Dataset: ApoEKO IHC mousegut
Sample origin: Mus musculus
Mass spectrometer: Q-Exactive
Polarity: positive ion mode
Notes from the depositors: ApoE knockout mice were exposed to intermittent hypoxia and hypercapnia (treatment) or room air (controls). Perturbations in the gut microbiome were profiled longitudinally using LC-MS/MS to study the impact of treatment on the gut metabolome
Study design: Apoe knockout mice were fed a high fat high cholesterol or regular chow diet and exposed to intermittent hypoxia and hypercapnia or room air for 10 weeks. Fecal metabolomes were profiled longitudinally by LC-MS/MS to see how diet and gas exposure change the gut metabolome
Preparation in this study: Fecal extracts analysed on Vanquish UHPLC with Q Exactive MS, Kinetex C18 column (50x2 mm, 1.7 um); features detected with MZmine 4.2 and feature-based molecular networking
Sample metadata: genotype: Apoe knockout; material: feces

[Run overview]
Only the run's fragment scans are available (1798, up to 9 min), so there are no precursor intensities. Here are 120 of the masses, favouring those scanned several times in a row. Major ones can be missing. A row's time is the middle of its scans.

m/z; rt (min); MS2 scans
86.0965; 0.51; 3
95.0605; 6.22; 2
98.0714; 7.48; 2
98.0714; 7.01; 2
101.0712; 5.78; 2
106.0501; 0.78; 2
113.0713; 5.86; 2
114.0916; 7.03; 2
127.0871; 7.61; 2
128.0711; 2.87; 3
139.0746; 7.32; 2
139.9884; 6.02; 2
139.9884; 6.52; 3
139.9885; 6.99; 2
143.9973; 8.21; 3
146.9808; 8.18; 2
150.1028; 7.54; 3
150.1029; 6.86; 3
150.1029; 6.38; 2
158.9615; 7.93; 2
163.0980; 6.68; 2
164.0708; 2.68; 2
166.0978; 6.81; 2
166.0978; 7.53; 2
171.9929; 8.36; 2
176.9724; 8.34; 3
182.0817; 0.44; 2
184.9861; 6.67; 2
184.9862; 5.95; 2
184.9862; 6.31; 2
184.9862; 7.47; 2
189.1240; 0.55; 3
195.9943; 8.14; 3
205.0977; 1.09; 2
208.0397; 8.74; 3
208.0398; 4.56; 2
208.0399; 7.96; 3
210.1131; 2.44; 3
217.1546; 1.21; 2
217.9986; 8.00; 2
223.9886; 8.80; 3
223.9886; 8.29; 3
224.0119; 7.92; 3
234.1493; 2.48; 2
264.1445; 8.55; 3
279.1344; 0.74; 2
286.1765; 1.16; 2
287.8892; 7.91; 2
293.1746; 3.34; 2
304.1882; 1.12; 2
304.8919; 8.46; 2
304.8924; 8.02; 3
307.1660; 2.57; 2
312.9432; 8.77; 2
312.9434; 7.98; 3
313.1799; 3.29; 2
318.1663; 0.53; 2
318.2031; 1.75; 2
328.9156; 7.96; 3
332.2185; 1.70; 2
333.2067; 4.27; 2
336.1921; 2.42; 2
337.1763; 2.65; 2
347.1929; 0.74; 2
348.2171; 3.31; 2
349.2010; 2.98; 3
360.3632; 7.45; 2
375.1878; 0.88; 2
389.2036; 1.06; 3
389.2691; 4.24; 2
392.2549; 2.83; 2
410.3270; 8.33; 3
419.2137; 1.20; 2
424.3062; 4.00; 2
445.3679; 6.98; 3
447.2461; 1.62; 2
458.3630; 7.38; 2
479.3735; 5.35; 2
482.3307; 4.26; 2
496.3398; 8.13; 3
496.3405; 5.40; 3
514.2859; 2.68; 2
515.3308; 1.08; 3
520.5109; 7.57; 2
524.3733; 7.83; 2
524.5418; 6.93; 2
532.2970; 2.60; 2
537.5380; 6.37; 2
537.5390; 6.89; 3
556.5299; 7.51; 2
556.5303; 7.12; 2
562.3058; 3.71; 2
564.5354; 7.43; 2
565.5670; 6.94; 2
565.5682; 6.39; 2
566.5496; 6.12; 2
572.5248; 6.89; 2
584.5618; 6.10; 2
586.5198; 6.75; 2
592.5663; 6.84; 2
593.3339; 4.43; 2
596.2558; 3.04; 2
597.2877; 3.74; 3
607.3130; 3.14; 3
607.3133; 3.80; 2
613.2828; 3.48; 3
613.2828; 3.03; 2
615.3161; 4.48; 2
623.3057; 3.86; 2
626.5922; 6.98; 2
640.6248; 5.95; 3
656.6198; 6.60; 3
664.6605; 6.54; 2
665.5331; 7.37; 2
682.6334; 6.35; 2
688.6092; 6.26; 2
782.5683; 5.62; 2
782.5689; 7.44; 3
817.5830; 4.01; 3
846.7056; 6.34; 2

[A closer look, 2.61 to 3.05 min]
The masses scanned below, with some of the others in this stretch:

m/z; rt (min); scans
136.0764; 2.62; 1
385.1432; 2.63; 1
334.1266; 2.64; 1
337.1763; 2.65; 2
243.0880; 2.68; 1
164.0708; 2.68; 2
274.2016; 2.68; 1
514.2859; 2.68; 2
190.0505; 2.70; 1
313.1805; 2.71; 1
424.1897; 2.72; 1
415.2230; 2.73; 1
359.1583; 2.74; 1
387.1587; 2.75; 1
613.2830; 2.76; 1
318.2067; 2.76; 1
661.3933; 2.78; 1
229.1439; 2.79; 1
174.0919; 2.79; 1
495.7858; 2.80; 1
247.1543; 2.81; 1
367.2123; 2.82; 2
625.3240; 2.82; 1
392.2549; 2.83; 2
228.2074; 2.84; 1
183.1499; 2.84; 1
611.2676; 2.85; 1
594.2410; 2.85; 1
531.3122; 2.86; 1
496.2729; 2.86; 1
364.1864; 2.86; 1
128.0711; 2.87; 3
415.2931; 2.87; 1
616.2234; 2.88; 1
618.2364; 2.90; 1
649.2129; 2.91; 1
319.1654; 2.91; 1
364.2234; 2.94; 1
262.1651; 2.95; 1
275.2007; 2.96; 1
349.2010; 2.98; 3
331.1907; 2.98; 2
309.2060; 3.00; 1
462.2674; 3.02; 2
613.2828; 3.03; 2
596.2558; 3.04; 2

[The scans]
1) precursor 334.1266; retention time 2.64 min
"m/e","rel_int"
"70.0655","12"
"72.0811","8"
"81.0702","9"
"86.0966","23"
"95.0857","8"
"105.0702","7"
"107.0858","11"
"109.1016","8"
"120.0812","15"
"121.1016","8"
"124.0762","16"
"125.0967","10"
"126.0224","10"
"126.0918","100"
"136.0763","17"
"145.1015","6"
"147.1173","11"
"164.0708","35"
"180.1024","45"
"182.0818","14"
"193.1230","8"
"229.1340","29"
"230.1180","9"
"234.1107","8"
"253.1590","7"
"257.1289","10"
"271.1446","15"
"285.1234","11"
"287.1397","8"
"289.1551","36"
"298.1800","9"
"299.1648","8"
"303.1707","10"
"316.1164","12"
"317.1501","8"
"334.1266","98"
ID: The ion is C15H21NNaO6+. This ion alone may not settle the call. Confidence 0.97.
Fragment ions:
  m/z 70.0655 C4H8N+
  m/z 72.0811 C4H10N+
  m/z 81.0702 C6H9+
  m/z 86.0966 C5H12N+
  m/z 95.0857 C7H11+
  m/z 105.0702 C8H9+
  m/z 107.0858 C8H11+
  m/z 109.1016 C8H13+
  m/z 120.0812 C8H10N+
  m/z 121.1016 C9H13+
  m/z 124.0762 C7H10NO+
  m/z 125.0967 C8H13O+
  m/z 126.0918 C7H12NO+
  m/z 136.0763 C8H10NO+
  m/z 145.1015 C11H13+
  m/z 147.1173 C11H15+
  m/z 164.0708 C9H10NO2+
  m/z 180.1024 C10H14NO2+
  m/z 182.0818 C9H12NO3+
  m/z 193.1230 C12H17O2+
  m/z 230.1180 C14H16NO2+
  m/z 234.1107 C11H17NNaO3+
  m/z 316.1164 C15H19NNaO5+ loss of H2O
  m/z 334.1266 C15H21NNaO6+ precursor

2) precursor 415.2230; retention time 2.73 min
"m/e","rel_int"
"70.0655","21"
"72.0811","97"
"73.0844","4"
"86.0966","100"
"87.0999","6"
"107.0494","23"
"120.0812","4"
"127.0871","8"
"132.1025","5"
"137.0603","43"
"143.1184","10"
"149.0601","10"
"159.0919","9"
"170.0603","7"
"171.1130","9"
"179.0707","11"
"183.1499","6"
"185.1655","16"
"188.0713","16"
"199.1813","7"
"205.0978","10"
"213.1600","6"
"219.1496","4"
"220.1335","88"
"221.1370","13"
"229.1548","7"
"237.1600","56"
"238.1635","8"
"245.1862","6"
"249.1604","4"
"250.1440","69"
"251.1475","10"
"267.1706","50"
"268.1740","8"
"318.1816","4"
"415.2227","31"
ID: Ion C23H31N2O5+, likely [M+H]+ of C23H30N2O5; structure open. Confidence 0.93.
Chance of each structure for C23H30N2O5 [M+H]+:
  COc1cc(CCC(=O)NCCCCNC(=O)CCc2ccc(O)cc2)ccc1O (in silico), p=0.21
  not listed, p=0.79
Fragment ions:
  m/z 70.0655 C4H8N+
  m/z 72.0811 C4H10N+
  m/z 86.0966 C5H12N+
  m/z 107.0494 C7H7O+
  m/z 127.0871 C6H11N2O+
  m/z 132.1025 C6H14NO2+
  m/z 137.0603 C8H9O2+
  m/z 143.1184 C7H15N2O+
  m/z 149.0601 C9H9O2+
  m/z 159.0919 C10H11N2+
  m/z 170.0603 C11H8NO+
  m/z 171.1130 C8H15N2O2+
  m/z 179.0707 C10H11O3+
  m/z 183.1499 C10H19N2O+
  m/z 185.1655 C10H21N2O+
  m/z 188.0713 C11H10NO2+
  m/z 199.1813 C11H23N2O+
  m/z 205.0978 C11H13N2O2+
  m/z 213.1600 C11H21N2O2+
  m/z 220.1335 C13H18NO2+
  m/z 229.1548 C11H21N2O3+
  m/z 237.1600 C13H21N2O2+
  m/z 245.1862 C12H25N2O3+
  m/z 249.1604 C14H21N2O2+
  m/z 250.1440 C14H20NO3+
  m/z 267.1706 C14H23N2O3+
  m/z 415.2227 C23H31N2O5+ precursor

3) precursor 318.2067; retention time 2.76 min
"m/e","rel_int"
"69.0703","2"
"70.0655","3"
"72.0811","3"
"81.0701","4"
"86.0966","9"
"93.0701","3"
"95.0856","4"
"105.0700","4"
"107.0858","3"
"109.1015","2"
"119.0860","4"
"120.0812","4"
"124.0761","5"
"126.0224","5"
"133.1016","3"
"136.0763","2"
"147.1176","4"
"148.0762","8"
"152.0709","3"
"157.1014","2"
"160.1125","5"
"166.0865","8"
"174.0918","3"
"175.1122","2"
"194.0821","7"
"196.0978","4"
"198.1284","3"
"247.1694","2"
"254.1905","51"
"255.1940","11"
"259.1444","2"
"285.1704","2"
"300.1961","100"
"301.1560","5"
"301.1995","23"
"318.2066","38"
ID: The ion is C19H28NO3+. Confidence 1.00.
Fragment ions:
  m/z 81.0701 C6H9+
  m/z 86.0966 C5H12N+
  m/z 95.0856 C7H11+
  m/z 124.0761 C7H10NO+
  m/z 148.0762 C9H10NO+
  m/z 160.1125 C11H14N+
  m/z 166.0865 C9H12NO2+
  m/z 194.0821 C10H12NO3+
  m/z 254.1905 C18H24N+ loss of CH2O2 + H2O
  m/z 300.1961 C19H26NO2+ loss of H2O
  m/z 318.2066 C19H28NO3+ precursor

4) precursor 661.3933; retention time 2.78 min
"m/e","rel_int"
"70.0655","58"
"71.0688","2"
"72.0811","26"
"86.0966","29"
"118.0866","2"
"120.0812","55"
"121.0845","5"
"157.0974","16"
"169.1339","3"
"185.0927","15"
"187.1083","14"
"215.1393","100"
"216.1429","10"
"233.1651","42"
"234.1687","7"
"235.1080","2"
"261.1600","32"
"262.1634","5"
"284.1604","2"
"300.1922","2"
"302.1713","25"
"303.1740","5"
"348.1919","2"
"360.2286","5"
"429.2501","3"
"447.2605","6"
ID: Ion C33H53N6O8+, likely [M+H]+ of C33H52N6O8; structure open. Confidence 0.99. Likely class: Polypeptides.
Chance of each structure for C33H52N6O8 [M+H]+:
  CC(C)CC(NC(=O)C(N)Cc1ccccc1)C(=O)NC(C(=O)NC(CO)C(=O)N1CCCC1C(=O)NC(C(=O)O)C(C)C)C(C)C (in silico), p=0.14
  not listed, p=0.86
Fragment ions:
  m/z 70.0655 C4H8N+
  m/z 72.0811 C4H10N+
  m/z 86.0966 C5H12N+
  m/z 120.0812 C8H10N+
  m/z 157.0974 C7H13N2O2+
  m/z 185.0927 C8H13N2O3+
  m/z 187.1083 C8H15N2O3+
  m/z 215.1393 C10H19N2O3+
  m/z 233.1651 C14H21N2O+
  m/z 261.1600 C15H21N2O2+
  m/z 302.1713 C13H24N3O5+
  m/z 360.2286 C20H30N3O3+
  m/z 447.2605 C23H35N4O5+

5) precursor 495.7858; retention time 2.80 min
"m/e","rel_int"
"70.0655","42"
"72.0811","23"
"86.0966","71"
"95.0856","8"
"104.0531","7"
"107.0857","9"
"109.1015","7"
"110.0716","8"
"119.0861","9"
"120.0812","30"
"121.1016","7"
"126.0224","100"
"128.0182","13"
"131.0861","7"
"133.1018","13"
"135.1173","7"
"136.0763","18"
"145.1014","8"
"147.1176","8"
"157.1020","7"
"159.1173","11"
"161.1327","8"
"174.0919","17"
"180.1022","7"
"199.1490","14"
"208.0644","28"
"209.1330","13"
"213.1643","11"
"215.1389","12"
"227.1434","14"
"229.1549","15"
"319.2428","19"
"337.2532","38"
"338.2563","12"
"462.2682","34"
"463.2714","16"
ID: Low-mass fragments fit 161.1327 C12H17+, 159.1173 C12H15+, 157.1020 C12H13+, 147.1176 C11H15+, 145.1014 C11H13+, 136.0763 C8H10NO+, 135.1173 C10H15+, 133.1018 C10H13+, 131.0861 C10H11+, 121.1016 C9H13+, 120.0812 C8H10N+, 119.0861 C9H11+, 110.0716 C5H8N3+, 109.1015 C8H13+, 107.0857 C8H11+, 95.0856 C7H11+, 86.0966 C5H12N+, 72.0811 C4H10N+, 70.0655 C4H8N+. Commonly read as 136.0763 (tyrosine immonium), 120.0812 (phenylalanine immonium), 86.0966 (leucine or isoleucine immonium), though other structures fit.

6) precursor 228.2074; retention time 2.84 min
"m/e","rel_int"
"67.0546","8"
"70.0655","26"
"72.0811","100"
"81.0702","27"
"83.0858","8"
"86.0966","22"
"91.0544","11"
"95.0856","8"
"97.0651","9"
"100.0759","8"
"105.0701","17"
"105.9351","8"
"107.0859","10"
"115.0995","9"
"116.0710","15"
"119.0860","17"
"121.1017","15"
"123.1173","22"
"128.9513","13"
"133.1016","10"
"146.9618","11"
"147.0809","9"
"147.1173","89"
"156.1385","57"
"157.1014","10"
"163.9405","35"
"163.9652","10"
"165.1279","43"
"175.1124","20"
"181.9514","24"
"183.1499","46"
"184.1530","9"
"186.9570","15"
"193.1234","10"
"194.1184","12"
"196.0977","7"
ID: Ion formula probably C12H26N3O+. The call may need more than this one scan. Confidence 0.80.
Fragment ions:
  m/z 67.0546 C5H7+
  m/z 70.0655 C4H8N+
  m/z 72.0811 C4H10N+
  m/z 81.0702 C6H9+
  m/z 83.0858 C6H11+
  m/z 86.0966 C5H12N+
  m/z 91.0544 C7H7+
  m/z 95.0856 C7H11+
  m/z 97.0651 C6H9O+
  m/z 100.0759 C5H10NO+
  m/z 105.0701 C8H9+
  m/z 107.0859 C8H11+
  m/z 119.0860 C9H11+
  m/z 121.1017 C9H13+
  m/z 123.1173 C9H15+
  m/z 156.1385 C9H18NO+ loss of C3H8N2
  m/z 183.1499 C10H19N2O+ loss of C2H7N

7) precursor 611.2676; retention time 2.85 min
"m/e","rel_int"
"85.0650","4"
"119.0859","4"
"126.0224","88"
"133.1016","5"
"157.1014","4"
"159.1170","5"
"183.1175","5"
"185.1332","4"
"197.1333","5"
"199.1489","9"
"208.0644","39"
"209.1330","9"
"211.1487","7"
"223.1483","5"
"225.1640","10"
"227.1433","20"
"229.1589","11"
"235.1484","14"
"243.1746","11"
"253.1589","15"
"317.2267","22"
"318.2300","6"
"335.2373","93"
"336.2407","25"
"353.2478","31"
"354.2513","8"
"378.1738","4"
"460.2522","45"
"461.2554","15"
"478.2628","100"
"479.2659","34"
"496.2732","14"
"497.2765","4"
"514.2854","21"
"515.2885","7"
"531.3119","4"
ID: Ion C26H47N2O10S2+, likely [M+NH4]+ of C26H43NO10S2; structure open. Confidence 0.84. Likely class: Steroids and steroid derivatives.
Fragment ions:
  m/z 85.0650 C5H9O+
  m/z 119.0859 C9H11+
  m/z 126.0224 C2H8NO3S+
  m/z 133.1016 C10H13+
  m/z 157.1014 C12H13+
  m/z 159.1170 C12H15+
  m/z 183.1175 C14H15+
  m/z 185.1332 C14H17+
  m/z 197.1333 C15H17+
  m/z 199.1489 C15H19+
  m/z 208.0644 C7H14NO4S+
  m/z 211.1487 C16H19+
  m/z 225.1640 C17H21+
  m/z 227.1433 C16H19O+
  m/z 229.1589 C16H21O+
  m/z 243.1746 C17H23O+
  m/z 514.2854 C26H44NO7S+ loss of H3NO3S
  m/z 531.3119 C26H47N2O7S+ loss of SO3

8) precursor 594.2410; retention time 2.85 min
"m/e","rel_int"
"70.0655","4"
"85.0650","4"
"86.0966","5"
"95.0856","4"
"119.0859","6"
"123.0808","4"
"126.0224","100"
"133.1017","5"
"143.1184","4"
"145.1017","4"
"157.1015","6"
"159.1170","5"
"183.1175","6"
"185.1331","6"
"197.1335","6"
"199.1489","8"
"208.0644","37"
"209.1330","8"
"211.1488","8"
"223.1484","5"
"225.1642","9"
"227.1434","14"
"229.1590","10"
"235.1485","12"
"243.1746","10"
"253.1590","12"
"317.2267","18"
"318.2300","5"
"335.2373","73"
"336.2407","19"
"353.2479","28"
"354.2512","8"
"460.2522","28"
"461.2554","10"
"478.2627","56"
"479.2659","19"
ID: Comes out with scan 7, and together they fit one molecule, C26H43NO10S2, as [M+NH4]+ there and [M+H]+ here. The ion is then C26H44NO10S2+.
Fragment ions:
  m/z 85.0650 C5H9O+
  m/z 86.0966 C5H12N+
  m/z 95.0856 C7H11+
  m/z 119.0859 C9H11+
  m/z 123.0808 C8H11O+
  m/z 126.0224 C2H8NO3S+
  m/z 133.1017 C10H13+
  m/z 145.1017 C11H13+
  m/z 157.1015 C12H13+
  m/z 159.1170 C12H15+
  m/z 183.1175 C14H15+
  m/z 185.1331 C14H17+
  m/z 197.1335 C15H17+
  m/z 199.1489 C15H19+
  m/z 208.0644 C7H14NO4S+
  m/z 209.1330 C16H17+
  m/z 211.1488 C16H19+
  m/z 223.1484 C17H19+
  m/z 225.1642 C17H21+
  m/z 227.1434 C16H19O+
  m/z 229.1590 C16H21O+
  m/z 235.1485 C18H19+
  m/z 243.1746 C17H23O+
  m/z 253.1590 C18H21O+
  m/z 317.2267 C24H29+
  m/z 335.2373 C24H31O+
  m/z 353.2479 C24H33O2+

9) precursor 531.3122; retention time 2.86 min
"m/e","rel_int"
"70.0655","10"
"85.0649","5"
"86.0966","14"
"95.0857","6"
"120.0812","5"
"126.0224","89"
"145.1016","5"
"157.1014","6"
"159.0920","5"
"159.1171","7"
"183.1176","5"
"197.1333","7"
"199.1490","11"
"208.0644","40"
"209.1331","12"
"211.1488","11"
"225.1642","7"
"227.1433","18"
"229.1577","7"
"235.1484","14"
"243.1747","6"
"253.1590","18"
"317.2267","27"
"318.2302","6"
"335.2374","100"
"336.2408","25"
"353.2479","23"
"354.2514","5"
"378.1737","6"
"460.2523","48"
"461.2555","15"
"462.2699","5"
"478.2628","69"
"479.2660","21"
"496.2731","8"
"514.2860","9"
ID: Ion C26H47N2O7S+, likely [M+NH4]+ of C26H43NO7S; structure open. Confidence 0.95. Likely class: Steroids and steroid derivatives.
Chance of each structure for C26H43NO7S [M+NH4]+:
  7-oxo-taurodeoxycholate, CC(CCC(=O)NCCS(=O)(=O)O)C1CCC2C3C(=O)CC4CC(O)CCC4(C)C3CC(O)C12C, p=0.44
  not listed, p=0.56
Fragment ions:
  m/z 70.0655 C4H8N+
  m/z 85.0649 C5H9O+
  m/z 86.0966 C5H12N+
  m/z 95.0857 C7H11+
  m/z 120.0812 C8H10N+
  m/z 126.0224 C2H8NO3S+
  m/z 145.1016 C11H13+
  m/z 157.1014 C12H13+
  m/z 159.0920 C10H11N2+
  m/z 159.1171 C12H15+
  m/z 183.1176 C14H15+
  m/z 197.1333 C15H17+
  m/z 199.1490 C15H19+
  m/z 208.0644 C7H14NO4S+
  m/z 211.1488 C16H19+
  m/z 225.1642 C17H21+
  m/z 227.1433 C16H19O+
  m/z 243.1747 C17H23O+
  m/z 460.2523 C26H38NO4S+
  m/z 478.2628 C26H40NO5S+ loss of 2 H2O + NH3
  m/z 496.2731 C26H42NO6S+ loss of H2O + NH3
  m/z 514.2860 C26H44NO7S+ loss of NH3

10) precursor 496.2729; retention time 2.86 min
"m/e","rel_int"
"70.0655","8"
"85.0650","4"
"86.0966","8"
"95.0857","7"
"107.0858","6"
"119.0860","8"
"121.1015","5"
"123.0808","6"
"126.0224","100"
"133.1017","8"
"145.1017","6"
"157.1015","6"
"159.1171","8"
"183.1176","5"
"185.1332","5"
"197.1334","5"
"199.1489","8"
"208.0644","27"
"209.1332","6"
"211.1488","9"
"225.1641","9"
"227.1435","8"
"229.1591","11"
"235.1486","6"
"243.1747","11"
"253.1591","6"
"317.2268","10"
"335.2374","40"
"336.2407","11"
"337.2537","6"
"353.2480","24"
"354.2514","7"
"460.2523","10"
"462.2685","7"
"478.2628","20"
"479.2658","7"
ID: Ion C26H42NO6S+, likely [M+H]+ of C26H41NO6S; structure open. Confidence 0.80. Likely class: Steroids and steroid derivatives.
Chance of each structure for C26H41NO6S [M+H]+:
  CC(CCC(=O)NCCS(=O)(=O)O)C1CCC2C3CCC4CC(=O)CCC4(C)C3=CC(O)C12C (in silico), p=0.12
  CC(CCC(=O)NCCS(=O)(=O)O)C1CCC2C3CC(O)C4=CC(=O)CCC4(C)C3CCC12C (in silico), p=0.04
  not listed, p=0.84
Fragment ions:
  m/z 70.0655 C4H8N+
  m/z 85.0650 C5H9O+
  m/z 86.0966 C5H12N+
  m/z 95.0857 C7H11+
  m/z 107.0858 C8H11+
  m/z 119.0860 C9H11+
  m/z 121.1015 C9H13+
  m/z 123.0808 C8H11O+
  m/z 126.0224 C2H8NO3S+
  m/z 133.1017 C10H13+
  m/z 145.1017 C11H13+
  m/z 157.1015 C12H13+
  m/z 159.1171 C12H15+
  m/z 183.1176 C14H15+
  m/z 185.1332 C14H17+
  m/z 197.1334 C15H17+
  m/z 199.1489 C15H19+
  m/z 208.0644 C7H14NO4S+
  m/z 209.1332 C16H17+
  m/z 211.1488 C16H19+
  m/z 225.1641 C17H21+
  m/z 227.1435 C16H19O+
  m/z 229.1591 C16H21O+
  m/z 235.1486 C18H19+
  m/z 243.1747 C17H23O+
  m/z 253.1591 C18H21O+
  m/z 317.2268 C24H29+
  m/z 335.2374 C24H31O+
  m/z 337.2537 C24H33O+
  m/z 353.2480 C24H33O2+
  m/z 460.2523 C26H38NO4S+ loss of 2 H2O
  m/z 478.2628 C26H40NO5S+ loss of H2O

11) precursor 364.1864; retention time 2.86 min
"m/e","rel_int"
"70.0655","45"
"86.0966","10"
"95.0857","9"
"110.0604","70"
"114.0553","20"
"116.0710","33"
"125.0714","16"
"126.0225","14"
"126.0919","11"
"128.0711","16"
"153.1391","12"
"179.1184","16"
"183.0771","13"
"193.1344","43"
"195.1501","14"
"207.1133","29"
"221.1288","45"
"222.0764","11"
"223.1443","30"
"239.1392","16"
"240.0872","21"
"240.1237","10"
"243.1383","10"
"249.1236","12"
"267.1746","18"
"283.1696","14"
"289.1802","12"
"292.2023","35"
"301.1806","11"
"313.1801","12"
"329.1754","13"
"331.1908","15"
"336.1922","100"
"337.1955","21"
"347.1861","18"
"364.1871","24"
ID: Ion formula probably C18H26N3O5+. The call may need more than this one scan. Confidence 0.62.
Chance of each structure for C18H25N3O5 [M+H]+:
  Libenzapril, NCCCCC(NC1CCc2ccccc2N(CC(=O)O)C1=O)C(=O)O, p=0.10
  not listed, p=0.90
Fragment ions:
  m/z 70.0655 C4H8N+
  m/z 86.0966 C5H12N+
  m/z 95.0857 C7H11+
  m/z 110.0604 C6H8NO+
  m/z 114.0553 C5H8NO2+
  m/z 116.0710 C5H10NO2+
  m/z 125.0714 C6H9N2O+
  m/z 126.0919 C7H12NO+
  m/z 128.0711 C6H10NO2+
  m/z 153.1391 C9H17N2+
  m/z 179.1184 C10H15N2O+
  m/z 183.0771 C8H11N2O3+
  m/z 193.1344 C11H17N2O+
  m/z 195.1501 C11H19N2O+
  m/z 207.1133 C11H15N2O2+
  m/z 221.1288 C12H17N2O2+
  m/z 222.0764 C11H12NO4+
  m/z 223.1443 C12H19N2O2+
  m/z 239.1392 C12H19N2O3+
  m/z 240.0872 C11H14NO5+
  m/z 240.1237 C12H18NO4+
  m/z 243.1383 C16H19O2+
  m/z 249.1236 C13H17N2O3+
  m/z 267.1746 C17H21N3+•
  m/z 283.1696 C17H21N3O+•
  m/z 292.2023 C16H26N3O2+ loss of C2O3
  m/z 329.1754 C18H23N3O3+•
  m/z 336.1922 C17H26N3O4+ loss of CO
  m/z 347.1861 C18H25N3O4+•
  m/z 364.1871 C18H26N3O5+ precursor

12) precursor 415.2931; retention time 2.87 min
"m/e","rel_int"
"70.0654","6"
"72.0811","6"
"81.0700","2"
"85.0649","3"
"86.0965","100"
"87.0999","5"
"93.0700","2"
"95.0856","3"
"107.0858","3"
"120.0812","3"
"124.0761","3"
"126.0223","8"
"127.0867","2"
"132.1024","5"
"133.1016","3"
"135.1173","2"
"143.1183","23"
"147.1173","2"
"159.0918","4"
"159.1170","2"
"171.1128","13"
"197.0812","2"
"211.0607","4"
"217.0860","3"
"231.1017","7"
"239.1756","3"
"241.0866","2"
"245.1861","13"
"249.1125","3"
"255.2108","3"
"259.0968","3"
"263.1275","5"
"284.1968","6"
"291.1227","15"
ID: [M+H]+ of C20H38N4O5; a weak lead is CC(C)CC(NC(=O)C(CC(C)C)NC(=O)C(NC(=O)C(C)N)C(C)C)C(=O)O or something close to it. Confidence 0.50. Likely class: Polypeptides.
Fragment ions:
  m/z 70.0654 C4H8N+
  m/z 72.0811 C4H10N+
  m/z 86.0965 C5H12N+
  m/z 132.1024 C6H14NO2+
  m/z 143.1183 C7H15N2O+
  m/z 171.1128 C8H15N2O2+
  m/z 211.0607 C10H11O5+
  m/z 245.1861 C12H25N2O3+
  m/z 284.1968 C14H26N3O3+

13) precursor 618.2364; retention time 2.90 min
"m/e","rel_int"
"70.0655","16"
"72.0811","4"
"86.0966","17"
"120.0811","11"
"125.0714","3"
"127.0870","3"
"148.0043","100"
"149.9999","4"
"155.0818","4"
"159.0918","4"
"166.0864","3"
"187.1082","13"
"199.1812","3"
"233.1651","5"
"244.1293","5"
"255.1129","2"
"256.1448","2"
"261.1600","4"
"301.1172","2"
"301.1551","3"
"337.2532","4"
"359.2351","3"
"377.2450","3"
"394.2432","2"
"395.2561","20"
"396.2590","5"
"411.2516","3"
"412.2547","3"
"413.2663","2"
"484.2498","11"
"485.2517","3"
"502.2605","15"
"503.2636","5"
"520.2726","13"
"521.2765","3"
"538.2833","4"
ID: Ion C26H45NNaO10S2+, likely [M+Na]+ of C26H45NO10S2; structure open. Confidence 0.94. Likely class: Steroids and steroid derivatives.
Chance of each structure for C26H45NO10S2 [M+Na]+:
  CC(CCC(=O)NCCS(=O)(=O)O)C1CCC2C3C(OS(=O)(=O)O)CC4CC(O)CCC4(C)C3CC(O)C12C, p=0.10
  3-Sulfocholyltaurine, CC(CCC(=O)NCCS(=O)(=O)O)C1CCC2C3C(O)CC4CC(OS(=O)(=O)O)CCC4(C)C3CC(O)C12C, p=0.09
  CC(CCC(=O)NCCS(=O)(=O)O)C1CCC2C3C(OS(=O)(=O)O)C(O)C4CC(O)CCC4(C)C3CCC12C, p=0.06
  not listed, p=0.75
Fragment ions:
  m/z 70.0655 C4H8N+
  m/z 72.0811 C4H10N+
  m/z 86.0966 C5H12N+
  m/z 120.0811 C8H10N+
  m/z 148.0043 C2H7NNaO3S+
  m/z 484.2498 C25H40O7S+•
  m/z 502.2605 C25H42O8S+•
  m/z 520.2726 C26H43NNaO6S+ loss of H2O4S

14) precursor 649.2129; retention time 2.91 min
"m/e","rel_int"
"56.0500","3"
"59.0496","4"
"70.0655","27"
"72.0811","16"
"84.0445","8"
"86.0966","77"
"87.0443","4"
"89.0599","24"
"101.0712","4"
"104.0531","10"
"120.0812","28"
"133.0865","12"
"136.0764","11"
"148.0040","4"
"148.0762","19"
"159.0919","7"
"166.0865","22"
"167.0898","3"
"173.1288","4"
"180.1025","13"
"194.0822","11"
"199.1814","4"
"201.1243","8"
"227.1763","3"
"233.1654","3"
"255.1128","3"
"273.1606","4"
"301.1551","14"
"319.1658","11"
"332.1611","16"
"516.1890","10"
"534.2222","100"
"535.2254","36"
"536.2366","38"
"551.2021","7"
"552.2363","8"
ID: Low-mass fragments fit 159.0919 C10H11N2+, 136.0764 C8H10NO+, 133.0865 C6H13O3+, 120.0812 C8H10N+, 89.0599 C4H9O2+, 86.0966 C5H12N+, 84.0445 C4H6NO+, 72.0811 C4H10N+, 70.0655 C4H8N+. Commonly read as 120.0812 (phenylalanine immonium), 89.0599 (polyethylene glycol unit), 86.0966 (leucine or isoleucine immonium), though other structures fit.

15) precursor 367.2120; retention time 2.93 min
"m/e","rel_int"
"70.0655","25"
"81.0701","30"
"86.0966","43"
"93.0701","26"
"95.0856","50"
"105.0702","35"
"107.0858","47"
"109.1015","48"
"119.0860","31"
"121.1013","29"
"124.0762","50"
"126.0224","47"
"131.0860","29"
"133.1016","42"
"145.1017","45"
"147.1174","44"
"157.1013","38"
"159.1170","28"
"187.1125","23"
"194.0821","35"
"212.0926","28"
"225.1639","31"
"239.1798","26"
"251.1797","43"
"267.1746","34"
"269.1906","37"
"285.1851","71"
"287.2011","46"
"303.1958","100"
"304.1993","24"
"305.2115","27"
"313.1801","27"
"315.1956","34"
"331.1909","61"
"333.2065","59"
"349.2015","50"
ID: Mass differences fit H2O to 349.2015, 2 H2O to 331.1909, 3 H2O to 313.1801, CH2O2 + H2O to 303.1958. Low-mass fragments fit 159.1170 C12H15+, 157.1013 C12H13+, 147.1174 C11H15+, 145.1017 C11H13+, 133.1016 C10H13+, 131.0860 C10H11+, 124.0762 C7H10NO+, 121.1013 C9H13+, 119.0860 C9H11+, 109.1015 C8H13+, 107.0858 C8H11+, 105.0702 C8H9+, 95.0856 C7H11+, 93.0701 C7H9+, 86.0966 C5H12N+, 81.0701 C6H9+, 70.0655 C4H8N+. Commonly read as 86.0966 (leucine or isoleucine immonium), 70.0655 (proline immonium), though other structures fit.

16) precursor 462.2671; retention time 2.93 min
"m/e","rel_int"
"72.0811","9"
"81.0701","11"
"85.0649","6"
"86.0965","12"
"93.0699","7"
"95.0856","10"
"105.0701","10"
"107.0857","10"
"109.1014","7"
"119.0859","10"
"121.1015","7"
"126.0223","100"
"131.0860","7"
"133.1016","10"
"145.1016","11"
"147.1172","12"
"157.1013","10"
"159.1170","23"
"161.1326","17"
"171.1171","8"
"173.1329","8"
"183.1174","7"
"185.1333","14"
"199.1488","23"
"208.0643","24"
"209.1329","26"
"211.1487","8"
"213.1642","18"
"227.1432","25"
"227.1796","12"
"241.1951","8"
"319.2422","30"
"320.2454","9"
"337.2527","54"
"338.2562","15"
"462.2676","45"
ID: Ion formula probably C26H40NO4S+. Possibly formed in the source. Confidence 0.64.
Fragment ions:
  m/z 72.0811 C4H10N+
  m/z 81.0701 C6H9+
  m/z 85.0649 C5H9O+
  m/z 86.0965 C5H12N+
  m/z 93.0699 C7H9+
  m/z 95.0856 C7H11+
  m/z 105.0701 C8H9+
  m/z 107.0857 C8H11+
  m/z 109.1014 C8H13+
  m/z 119.0859 C9H11+
  m/z 121.1015 C9H13+
  m/z 126.0223 C2H8NO3S+
  m/z 131.0860 C10H11+
  m/z 133.1016 C10H13+
  m/z 145.1016 C11H13+
  m/z 147.1172 C11H15+
  m/z 157.1013 C12H13+
  m/z 159.1170 C12H15+
  m/z 161.1326 C12H17+
  m/z 171.1171 C13H15+
  m/z 173.1329 C13H17+
  m/z 183.1174 C14H15+
  m/z 185.1333 C14H17+
  m/z 199.1488 C15H19+
  m/z 208.0643 C7H14NO4S+
  m/z 209.1329 C16H17+
  m/z 211.1487 C16H19+
  m/z 213.1642 C16H21+
  m/z 227.1432 C16H19O+
  m/z 227.1796 C17H23+
  m/z 241.1951 C18H25+
  m/z 319.2422 C24H31+
  m/z 337.2527 C24H33O+
  m/z 462.2676 C26H40NO4S+ precursor

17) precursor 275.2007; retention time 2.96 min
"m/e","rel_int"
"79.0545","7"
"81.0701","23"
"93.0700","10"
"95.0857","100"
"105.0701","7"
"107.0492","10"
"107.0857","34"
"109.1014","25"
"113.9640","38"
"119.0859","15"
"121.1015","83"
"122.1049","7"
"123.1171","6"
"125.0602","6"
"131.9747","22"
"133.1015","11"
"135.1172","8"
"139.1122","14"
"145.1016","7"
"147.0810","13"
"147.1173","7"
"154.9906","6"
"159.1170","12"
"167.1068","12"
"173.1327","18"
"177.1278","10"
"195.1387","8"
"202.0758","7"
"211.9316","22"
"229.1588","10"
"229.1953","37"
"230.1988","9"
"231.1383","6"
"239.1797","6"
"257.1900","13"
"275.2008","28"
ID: The ion is C18H27O2+. Confidence 1.00.
Fragment ions:
  m/z 79.0545 C6H7+
  m/z 81.0701 C6H9+
  m/z 93.0700 C7H9+
  m/z 95.0857 C7H11+
  m/z 105.0701 C8H9+
  m/z 107.0492 C7H7O+
  m/z 107.0857 C8H11+
  m/z 109.1014 C8H13+
  m/z 119.0859 C9H11+
  m/z 121.1015 C9H13+
  m/z 123.1171 C9H15+
  m/z 125.0602 C7H9O2+
  m/z 133.1015 C10H13+
  m/z 135.1172 C10H15+
  m/z 139.1122 C9H15O+
  m/z 145.1016 C11H13+
  m/z 147.0810 C10H11O+
  m/z 147.1173 C11H15+
  m/z 159.1170 C12H15+
  m/z 167.1068 C10H15O2+
  m/z 173.1327 C13H17+
  m/z 177.1278 C12H17O+ loss of C6H10O
  m/z 195.1387 C12H19O2+ loss of C6H8
  m/z 229.1588 C16H21O+ loss of C2H6O
  m/z 229.1953 C17H25+ loss of CH2O2
  m/z 231.1383 C15H19O2+ loss of C3H8
  m/z 239.1797 C18H23+ loss of 2 H2O
  m/z 257.1900 C18H25O+ loss of H2O
  m/z 275.2008 C18H27O2+ precursor

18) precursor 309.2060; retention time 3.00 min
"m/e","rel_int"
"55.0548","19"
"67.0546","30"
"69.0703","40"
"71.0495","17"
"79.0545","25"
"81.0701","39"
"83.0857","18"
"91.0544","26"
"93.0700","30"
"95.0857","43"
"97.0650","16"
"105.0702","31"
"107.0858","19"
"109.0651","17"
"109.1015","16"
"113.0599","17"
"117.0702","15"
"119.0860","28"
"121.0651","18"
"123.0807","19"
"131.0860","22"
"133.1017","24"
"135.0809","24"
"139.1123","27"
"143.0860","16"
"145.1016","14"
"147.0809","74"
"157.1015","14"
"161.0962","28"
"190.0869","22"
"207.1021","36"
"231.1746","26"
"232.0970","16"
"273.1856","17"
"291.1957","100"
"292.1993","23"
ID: The ion is C18H29O4+. Confidence 1.00.
Fragment ions:
  m/z 55.0548 C4H7+
  m/z 67.0546 C5H7+
  m/z 69.0703 C5H9+
  m/z 71.0495 C4H7O+
  m/z 79.0545 C6H7+
  m/z 81.0701 C6H9+
  m/z 83.0857 C6H11+
  m/z 91.0544 C7H7+
  m/z 93.0700 C7H9+
  m/z 95.0857 C7H11+
  m/z 97.0650 C6H9O+
  m/z 105.0702 C8H9+
  m/z 107.0858 C8H11+
  m/z 109.0651 C7H9O+
  m/z 109.1015 C8H13+
  m/z 113.0599 C6H9O2+
  m/z 117.0702 C9H9+
  m/z 119.0860 C9H11+
  m/z 121.0651 C8H9O+
  m/z 123.0807 C8H11O+
  m/z 131.0860 C10H11+
  m/z 133.1017 C10H13+
  m/z 135.0809 C9H11O+
  m/z 139.1123 C9H15O+
  m/z 143.0860 C11H11+
  m/z 145.1016 C11H13+
  m/z 147.0809 C10H11O+
  m/z 157.1015 C12H13+
  m/z 161.0962 C11H13O+
  m/z 207.1021 C12H15O3+
  m/z 231.1746 C16H23O+ loss of C2H6O3
  m/z 273.1856 C18H25O2+ loss of 2 H2O
  m/z 291.1957 C18H27O3+ loss of H2O

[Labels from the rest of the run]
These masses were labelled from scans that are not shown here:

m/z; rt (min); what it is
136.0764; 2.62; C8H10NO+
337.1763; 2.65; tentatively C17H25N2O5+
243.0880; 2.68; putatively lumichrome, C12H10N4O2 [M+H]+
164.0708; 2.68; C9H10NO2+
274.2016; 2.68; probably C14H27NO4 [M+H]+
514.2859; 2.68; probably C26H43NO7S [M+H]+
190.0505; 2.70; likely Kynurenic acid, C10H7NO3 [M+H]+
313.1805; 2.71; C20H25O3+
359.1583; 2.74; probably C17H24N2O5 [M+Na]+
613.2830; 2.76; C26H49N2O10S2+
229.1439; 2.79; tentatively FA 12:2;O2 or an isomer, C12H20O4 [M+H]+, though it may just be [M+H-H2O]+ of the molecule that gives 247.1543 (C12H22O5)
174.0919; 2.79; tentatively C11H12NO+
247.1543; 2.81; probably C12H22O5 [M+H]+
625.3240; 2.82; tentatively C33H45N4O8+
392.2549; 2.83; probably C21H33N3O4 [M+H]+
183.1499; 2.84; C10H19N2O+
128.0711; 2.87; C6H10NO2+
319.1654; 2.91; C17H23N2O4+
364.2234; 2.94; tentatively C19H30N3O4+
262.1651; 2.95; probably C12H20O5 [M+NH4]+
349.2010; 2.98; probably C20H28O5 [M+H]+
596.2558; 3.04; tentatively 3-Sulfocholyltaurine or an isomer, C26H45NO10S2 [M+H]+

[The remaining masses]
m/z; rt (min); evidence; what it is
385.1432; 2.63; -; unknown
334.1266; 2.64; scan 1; probably C15H21NNaO6+
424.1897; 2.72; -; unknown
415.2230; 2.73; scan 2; probably C23H30N2O5 [M+H]+
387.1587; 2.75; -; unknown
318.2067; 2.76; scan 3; C19H28NO3+
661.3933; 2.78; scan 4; probably C33H52N6O8 [M+H]+
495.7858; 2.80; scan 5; unknown
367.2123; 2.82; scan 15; unknown
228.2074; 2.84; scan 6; tentatively C12H26N3O+
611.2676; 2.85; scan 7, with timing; probably [M+NH4]+ of the molecule that gives 594.2410 (C26H43NO10S2)
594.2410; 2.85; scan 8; probably C26H43NO10S2 [M+H]+
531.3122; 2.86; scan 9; probably C26H43NO7S [M+NH4]+
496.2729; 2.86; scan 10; probably C26H41NO6S [M+H]+
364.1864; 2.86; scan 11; tentatively C18H26N3O5+
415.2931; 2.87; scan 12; tentatively CC(C)CC(NC(=O)C(CC(C)C)NC(=O)C(NC(=O)C(C)N)C(C)C)C(=O)O or an isomer, C20H38N4O5 [M+H]+
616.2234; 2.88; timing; probably [M+Na]+ of the molecule that gives 594.2410 (C26H43NO10S2)
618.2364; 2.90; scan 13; probably C26H45NO10S2 [M+Na]+
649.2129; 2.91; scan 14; unknown
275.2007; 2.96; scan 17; C18H27O2+
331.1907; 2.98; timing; probably [M+H-H2O]+ of the molecule that gives 349.2010 (C20H28O5)
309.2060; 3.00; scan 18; C18H29O4+
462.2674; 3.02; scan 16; tentatively C26H40NO4S+
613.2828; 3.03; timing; probably [M+NH4]+ of the molecule that gives 596.2558 (tentatively 3-Sulfocholyltaurine or an isomer)

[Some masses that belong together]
- At 2.85 min, 3 masses probably come from one molecule, C26H43NO10S2: 594.2410 [M+H]+, 616.2234 [M+Na]+ and 611.2676 [M+NH4]+.
- At 2.98 min, 2 masses probably come from one molecule, C20H28O5: 349.2010 [M+H]+ and 331.1907 [M+H-H2O]+.
- At 3.04 min, 2 masses probably come from one molecule, tentatively 3-Sulfocholyltaurine or an isomer (C26H45NO10S2): 596.2558 [M+H]+ and 613.2828 [M+NH4]+.